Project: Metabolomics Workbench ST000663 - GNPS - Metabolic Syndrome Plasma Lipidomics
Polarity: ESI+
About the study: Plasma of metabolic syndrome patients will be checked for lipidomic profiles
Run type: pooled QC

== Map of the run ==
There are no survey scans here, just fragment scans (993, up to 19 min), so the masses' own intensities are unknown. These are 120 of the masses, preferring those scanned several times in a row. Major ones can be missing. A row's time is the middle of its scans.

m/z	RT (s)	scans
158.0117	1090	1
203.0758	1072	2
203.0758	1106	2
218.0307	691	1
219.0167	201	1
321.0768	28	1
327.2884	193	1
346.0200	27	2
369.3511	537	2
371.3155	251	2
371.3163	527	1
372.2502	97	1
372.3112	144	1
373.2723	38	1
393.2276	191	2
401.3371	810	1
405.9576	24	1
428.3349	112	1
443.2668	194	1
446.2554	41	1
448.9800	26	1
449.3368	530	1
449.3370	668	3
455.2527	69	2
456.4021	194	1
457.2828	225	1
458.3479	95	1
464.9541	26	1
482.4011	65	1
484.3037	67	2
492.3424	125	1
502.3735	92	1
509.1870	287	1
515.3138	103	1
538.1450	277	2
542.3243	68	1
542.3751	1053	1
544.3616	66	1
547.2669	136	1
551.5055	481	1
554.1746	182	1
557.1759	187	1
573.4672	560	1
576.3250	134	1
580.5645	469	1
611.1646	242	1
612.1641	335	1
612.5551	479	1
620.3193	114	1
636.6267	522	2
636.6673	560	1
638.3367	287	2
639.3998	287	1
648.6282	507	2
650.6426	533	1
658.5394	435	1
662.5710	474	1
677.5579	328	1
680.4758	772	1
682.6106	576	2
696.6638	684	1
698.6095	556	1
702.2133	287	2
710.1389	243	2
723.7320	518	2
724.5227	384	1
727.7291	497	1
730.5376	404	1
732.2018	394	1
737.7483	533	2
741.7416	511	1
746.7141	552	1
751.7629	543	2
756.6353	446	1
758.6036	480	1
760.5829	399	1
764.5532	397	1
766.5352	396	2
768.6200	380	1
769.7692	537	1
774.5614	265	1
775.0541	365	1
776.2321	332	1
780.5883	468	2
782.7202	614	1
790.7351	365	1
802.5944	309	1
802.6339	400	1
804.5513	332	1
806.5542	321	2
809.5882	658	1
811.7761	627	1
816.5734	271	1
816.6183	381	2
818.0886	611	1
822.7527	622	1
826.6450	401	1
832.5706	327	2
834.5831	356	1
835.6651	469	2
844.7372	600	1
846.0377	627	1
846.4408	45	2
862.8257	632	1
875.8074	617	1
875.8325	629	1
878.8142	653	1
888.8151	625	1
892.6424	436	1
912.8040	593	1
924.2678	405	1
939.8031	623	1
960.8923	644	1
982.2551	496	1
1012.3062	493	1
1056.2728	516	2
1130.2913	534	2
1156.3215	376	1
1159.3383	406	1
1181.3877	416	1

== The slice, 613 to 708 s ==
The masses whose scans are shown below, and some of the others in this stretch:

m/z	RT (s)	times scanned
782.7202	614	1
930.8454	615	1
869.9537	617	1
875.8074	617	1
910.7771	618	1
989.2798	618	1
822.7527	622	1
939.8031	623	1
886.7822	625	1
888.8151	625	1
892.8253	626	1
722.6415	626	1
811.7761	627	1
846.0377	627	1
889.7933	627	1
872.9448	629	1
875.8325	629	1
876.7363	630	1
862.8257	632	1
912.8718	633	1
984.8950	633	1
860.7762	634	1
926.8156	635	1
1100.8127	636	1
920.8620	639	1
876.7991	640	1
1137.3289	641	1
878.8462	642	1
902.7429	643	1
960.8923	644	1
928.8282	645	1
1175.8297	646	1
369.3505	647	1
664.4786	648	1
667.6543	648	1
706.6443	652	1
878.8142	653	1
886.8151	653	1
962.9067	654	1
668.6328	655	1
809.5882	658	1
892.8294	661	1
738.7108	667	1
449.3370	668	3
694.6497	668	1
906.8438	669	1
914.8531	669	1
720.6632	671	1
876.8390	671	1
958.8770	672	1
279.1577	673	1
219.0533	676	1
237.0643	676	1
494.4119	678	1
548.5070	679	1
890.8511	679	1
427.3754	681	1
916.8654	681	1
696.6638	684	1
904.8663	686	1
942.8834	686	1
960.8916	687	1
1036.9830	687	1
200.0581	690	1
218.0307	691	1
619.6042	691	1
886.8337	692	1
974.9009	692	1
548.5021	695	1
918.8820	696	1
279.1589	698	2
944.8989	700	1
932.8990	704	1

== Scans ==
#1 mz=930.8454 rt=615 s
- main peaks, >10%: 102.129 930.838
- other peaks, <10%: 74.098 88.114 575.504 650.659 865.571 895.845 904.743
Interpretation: Small ions: 102.129 C6H16N+, 74.098 C4H12N+. Formula: undetermined. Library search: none.

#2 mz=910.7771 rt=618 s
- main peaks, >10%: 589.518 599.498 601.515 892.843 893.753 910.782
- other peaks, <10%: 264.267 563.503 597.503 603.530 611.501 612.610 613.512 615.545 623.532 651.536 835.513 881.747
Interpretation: Composition C58H104NO6+; not identified further. This scan alone may not settle the call.

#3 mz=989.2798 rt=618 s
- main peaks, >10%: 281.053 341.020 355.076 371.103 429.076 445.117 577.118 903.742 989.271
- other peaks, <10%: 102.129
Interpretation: Reads as siloxane background ion. This scan alone may not settle the call. Estimated probability 0.93.

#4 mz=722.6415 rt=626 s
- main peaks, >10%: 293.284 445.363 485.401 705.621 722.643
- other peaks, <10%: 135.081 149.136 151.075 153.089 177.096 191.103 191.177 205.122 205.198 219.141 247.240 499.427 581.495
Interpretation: Ion formula probably C48H84NO3+. This scan alone may not settle the call. Estimated probability 0.69.
Possible structures for C48H80O3 [M+NH4]+ (probability):
  CCCCCCCCCCCCCCCCCCCC(=O)Oc1cc2c(c(C)c1C)OC(C)(CCC=C(C)CCC=C(C)CCC=C(C)C)CC2 (in silico) 0.11
  not listed 0.89
Annotated peaks:
  135.081 C9H11O+
  151.075 C9H11O2+
  205.122 C13H17O2+
  247.240 C18H31+
  293.284 C20H37O+
  485.401 C32H53O3+
  581.495 C39H65O3+ (loss of C9H19N)
  705.621 C48H81O3+ (loss of NH3)
  722.643 C48H84NO3+ precursor

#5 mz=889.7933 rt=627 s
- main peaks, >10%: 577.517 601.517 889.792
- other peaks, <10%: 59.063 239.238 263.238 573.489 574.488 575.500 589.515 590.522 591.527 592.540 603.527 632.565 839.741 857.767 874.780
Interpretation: Ion formula probably C55H105N2O6+. This ion alone may not settle the call. Estimated probability 0.70.
Annotated peaks:
  239.238 C16H31O+
  263.238 C18H31O+
  573.489 C37H65O4+
  589.515 C33H69N2O6+
  603.527 C34H71N2O6+
  632.565 C40H74NO4+
  839.741 C54H97NO5+•
  857.767 C54H101N2O5+ (loss of CH4O)
  889.792 C55H105N2O6+ precursor

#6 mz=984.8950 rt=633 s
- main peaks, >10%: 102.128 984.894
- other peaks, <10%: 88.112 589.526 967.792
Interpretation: Ion formula probably C63H118NO6+. Estimated probability 0.87. Class: Glycerolipids.

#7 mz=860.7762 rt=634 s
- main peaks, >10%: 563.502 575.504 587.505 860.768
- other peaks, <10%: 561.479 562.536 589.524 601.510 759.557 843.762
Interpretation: Ion formula probably C54H102NO6+.
Annotated peaks:
  563.502 C36H67O4+
  575.504 C37H67O4+
  587.505 C38H67O4+
  860.768 C54H102NO6+ precursor

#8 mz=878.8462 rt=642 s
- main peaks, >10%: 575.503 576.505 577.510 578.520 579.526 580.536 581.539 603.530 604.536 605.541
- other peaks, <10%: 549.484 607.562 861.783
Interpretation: Ion formula probably C56H112NO5+. This scan alone may not settle the call.

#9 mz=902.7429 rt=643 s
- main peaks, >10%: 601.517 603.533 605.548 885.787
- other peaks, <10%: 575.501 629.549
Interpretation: Ion formula probably C55H100NO8+.
Annotated peaks:
  575.501 C37H67O4+
  601.517 C39H69O4+
  603.533 C39H71O4+
  605.548 C39H73O4+
  629.549 C41H73O4+

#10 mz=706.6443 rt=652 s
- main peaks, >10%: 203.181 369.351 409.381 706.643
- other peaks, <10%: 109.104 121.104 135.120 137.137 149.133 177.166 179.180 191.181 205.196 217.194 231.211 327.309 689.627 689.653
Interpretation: Small ions: 149.133 C11H17+. Tentative formulas, best first: C43H84N3O4+, score 0.45; C48H84NO2+, score 0.15. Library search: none.

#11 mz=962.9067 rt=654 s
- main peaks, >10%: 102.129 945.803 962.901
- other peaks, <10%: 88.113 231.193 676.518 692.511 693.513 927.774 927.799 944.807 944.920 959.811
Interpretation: Ion formula probably C61H120NO6+. This scan alone may not settle the call.

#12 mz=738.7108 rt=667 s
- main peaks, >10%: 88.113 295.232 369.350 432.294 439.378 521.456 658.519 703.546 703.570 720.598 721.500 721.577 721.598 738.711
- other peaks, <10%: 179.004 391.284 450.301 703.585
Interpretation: Ion formula probably C50H92NO2+.

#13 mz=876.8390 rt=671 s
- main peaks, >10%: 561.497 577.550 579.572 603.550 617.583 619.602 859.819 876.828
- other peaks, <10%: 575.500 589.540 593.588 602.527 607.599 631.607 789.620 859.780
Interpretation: Ion formula probably C56H110NO5+.
Annotated peaks:
  579.572 C38H75O3+
  593.588 C39H77O3+
  607.599 C40H79O3+
  617.583 C41H77O3+
  619.602 C41H79O3+
  631.607 C42H79O3+
  876.828 C56H110NO5+ precursor

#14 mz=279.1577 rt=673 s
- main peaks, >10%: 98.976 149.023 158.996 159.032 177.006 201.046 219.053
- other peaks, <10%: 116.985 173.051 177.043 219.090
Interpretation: Likely calcium adduct ion: CaC10H27N2O4+. Estimated probability 0.73.

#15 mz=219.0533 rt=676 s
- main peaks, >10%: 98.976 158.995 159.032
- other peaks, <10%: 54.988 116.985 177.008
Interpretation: Reads as metal adduct ion. Estimated probability 0.60.

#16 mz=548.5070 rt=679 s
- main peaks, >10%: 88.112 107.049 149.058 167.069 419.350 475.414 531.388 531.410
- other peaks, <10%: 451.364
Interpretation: [M+NH4]+ of C35H62O3; a weak lead is Irganox 1076, CCCCCCCCCCCCCCCCCCOC(=O)CCc1cc(C(C)(C)C)c(O)c(C(C)(C)C)c1 or something close to it. Estimated probability 0.56. Class: Fatty Acyls.
Annotated peaks:
  107.049 C7H7O+
  419.350 C27H47O3+ (loss of C8H19N)
  475.414 C31H55O3+ (loss of C4H11N)

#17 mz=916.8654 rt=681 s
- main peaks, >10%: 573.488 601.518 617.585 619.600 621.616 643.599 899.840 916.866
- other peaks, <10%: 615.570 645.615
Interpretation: Ion formula probably C59H114NO5+.
Annotated peaks:
  615.570 C41H75O3+
  617.585 C41H77O3+
  619.600 C41H79O3+
  621.616 C41H81O3+
  643.599 C43H79O3+
  645.615 C43H81O3+
  899.840 C59H111O5+ (loss of NH3)
  916.866 C59H114NO5+ precursor

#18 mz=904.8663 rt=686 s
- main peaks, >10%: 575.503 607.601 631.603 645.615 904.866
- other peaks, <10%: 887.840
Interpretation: C58H114NO5+; most likely C58H110O5 as [M+NH4]+. No structure assigned. Estimated probability 0.72.
Annotated peaks:
  607.601 C40H79O3+
  631.603 C42H79O3+
  645.615 C43H81O3+
  887.840 C58H111O5+ (loss of NH3)
  904.866 C58H114NO5+ precursor

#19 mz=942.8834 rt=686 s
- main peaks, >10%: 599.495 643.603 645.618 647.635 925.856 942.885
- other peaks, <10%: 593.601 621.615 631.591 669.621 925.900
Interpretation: Ion formula probably C61H116NO5+.
Annotated peaks:
  593.601 C43H77+
  621.615 C41H81O3+
  643.603 C43H79O3+
  645.618 C43H81O3+
  647.635 C43H83O3+
  669.621 C45H81O3+
  925.856 C61H113O5+ (loss of NH3)
  942.885 C61H116NO5+ precursor

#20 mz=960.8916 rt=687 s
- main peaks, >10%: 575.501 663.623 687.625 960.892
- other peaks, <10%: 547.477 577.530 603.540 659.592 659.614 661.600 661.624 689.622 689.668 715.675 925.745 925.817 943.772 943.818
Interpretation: Composition C61H118NO6+; not identified further. This scan alone may not settle the call.

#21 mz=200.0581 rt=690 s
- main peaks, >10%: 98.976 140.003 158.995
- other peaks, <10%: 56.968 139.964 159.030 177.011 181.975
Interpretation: Likely calcium adduct ion: CaC7H14NO3+. Estimated probability 0.58.

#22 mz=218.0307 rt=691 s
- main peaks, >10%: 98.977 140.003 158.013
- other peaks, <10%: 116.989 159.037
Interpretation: Likely calcium adduct ion: CaC6H12NO5+. Estimated probability 0.62.

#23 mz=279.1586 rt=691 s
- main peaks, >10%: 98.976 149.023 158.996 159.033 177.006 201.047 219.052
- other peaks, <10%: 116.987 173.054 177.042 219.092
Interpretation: Likely calcium adduct ion: CaC10H27N2O4+. Estimated probability 0.73.

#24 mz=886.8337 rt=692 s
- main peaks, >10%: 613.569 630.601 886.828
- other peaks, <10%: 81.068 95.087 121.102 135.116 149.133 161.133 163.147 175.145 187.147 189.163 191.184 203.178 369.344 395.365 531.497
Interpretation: Small ions: 161.133 C12H17+, 149.133 C11H17+, 135.116 C10H15+, 95.087 C7H11+. Formula: undetermined. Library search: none.

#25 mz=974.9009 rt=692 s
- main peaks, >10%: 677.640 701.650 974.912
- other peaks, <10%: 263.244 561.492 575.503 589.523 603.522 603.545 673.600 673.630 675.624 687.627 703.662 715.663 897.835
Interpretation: Ion formula probably C62H118NO6+. The selected precursor is its M+2 isotope peak. Estimated probability 0.58.

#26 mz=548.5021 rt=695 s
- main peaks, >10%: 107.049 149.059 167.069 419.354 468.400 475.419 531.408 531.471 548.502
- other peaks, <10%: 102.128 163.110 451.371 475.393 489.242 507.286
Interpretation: Composition C35H66NO3+; not identified further. This scan alone may not settle the call.

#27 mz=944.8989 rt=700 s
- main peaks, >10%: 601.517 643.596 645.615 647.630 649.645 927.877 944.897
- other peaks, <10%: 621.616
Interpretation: Ion formula probably C61H118NO5+.
Annotated peaks:
  621.616 C41H81O3+
  645.615 C43H81O3+
  647.630 C43H83O3+
  927.877 C61H115O5+ (loss of NH3)
  944.897 C61H118NO5+ precursor

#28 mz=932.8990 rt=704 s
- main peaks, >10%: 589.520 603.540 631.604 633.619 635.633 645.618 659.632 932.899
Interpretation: C60H118NO5+; most likely C60H114O5 as [M+NH4]+. No structure assigned. Estimated probability 0.83.
Annotated peaks:
  631.604 C42H79O3+
  633.619 C42H81O3+
  635.633 C42H83O3+
  645.618 C43H81O3+
  659.632 C44H83O3+
  932.899 C60H118NO5+ precursor

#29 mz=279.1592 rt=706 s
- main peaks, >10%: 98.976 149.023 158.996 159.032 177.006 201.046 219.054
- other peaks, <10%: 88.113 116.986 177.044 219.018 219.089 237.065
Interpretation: Likely calcium adduct ion: CaC10H27N2O4+. Estimated probability 0.73.

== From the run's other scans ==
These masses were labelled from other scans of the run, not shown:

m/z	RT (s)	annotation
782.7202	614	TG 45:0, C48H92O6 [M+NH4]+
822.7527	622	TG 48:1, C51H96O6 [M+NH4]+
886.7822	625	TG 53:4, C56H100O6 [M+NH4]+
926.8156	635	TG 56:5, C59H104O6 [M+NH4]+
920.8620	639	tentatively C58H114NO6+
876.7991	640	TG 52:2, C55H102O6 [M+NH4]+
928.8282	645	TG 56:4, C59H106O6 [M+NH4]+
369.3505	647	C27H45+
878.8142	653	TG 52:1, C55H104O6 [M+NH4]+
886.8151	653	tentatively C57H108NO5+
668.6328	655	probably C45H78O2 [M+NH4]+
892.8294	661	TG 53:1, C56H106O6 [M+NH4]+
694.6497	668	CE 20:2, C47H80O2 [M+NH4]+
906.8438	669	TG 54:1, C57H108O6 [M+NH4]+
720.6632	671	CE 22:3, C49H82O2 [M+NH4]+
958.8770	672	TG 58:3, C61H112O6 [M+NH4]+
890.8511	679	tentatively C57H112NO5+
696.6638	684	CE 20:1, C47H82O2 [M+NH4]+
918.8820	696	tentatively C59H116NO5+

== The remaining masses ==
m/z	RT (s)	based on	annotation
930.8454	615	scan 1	unknown
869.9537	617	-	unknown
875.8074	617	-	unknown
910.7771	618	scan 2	probably C58H104NO6+
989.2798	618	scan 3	probably a siloxane background ion
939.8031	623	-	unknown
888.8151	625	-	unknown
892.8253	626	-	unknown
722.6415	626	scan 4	tentatively C48H84NO3+
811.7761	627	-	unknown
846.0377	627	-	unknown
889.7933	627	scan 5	tentatively C55H105N2O6+
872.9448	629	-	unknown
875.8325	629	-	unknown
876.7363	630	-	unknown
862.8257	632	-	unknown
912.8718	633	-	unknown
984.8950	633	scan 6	tentatively C63H118NO6+
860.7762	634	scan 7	tentatively C54H102NO6+
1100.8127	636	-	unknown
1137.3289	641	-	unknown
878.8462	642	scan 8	tentatively C56H112NO5+
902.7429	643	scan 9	tentatively C55H100NO8+
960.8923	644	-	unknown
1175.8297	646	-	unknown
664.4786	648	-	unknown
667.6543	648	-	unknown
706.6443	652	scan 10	unknown
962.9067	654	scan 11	tentatively C61H120NO6+
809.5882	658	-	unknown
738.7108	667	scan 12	tentatively C50H92NO2+
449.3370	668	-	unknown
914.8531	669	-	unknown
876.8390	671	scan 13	tentatively C56H110NO5+
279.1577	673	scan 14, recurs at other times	probably a calcium adduct ion (perhaps background, or a peak's tail)
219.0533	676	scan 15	probably a metal adduct ion
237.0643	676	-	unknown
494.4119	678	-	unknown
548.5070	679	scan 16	tentatively Irganox 1076 or an isomer, C35H62O3 [M+NH4]+, usually a lab contaminant
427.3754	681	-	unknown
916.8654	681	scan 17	tentatively C59H114NO5+
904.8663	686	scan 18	probably C58H110O5 [M+NH4]+
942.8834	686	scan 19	tentatively C61H116NO5+
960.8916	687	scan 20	probably C61H118NO6+
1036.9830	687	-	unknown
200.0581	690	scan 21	probably a calcium adduct ion
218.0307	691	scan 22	probably a calcium adduct ion
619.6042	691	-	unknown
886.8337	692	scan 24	unknown
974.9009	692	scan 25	perhaps an isotope peak of C62H118NO6+
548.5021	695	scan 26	probably C35H66NO3+
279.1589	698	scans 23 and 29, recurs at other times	probably a calcium adduct ion (perhaps background, or a peak's tail)
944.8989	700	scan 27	tentatively C61H118NO5+
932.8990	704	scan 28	probably C60H114O5 [M+NH4]+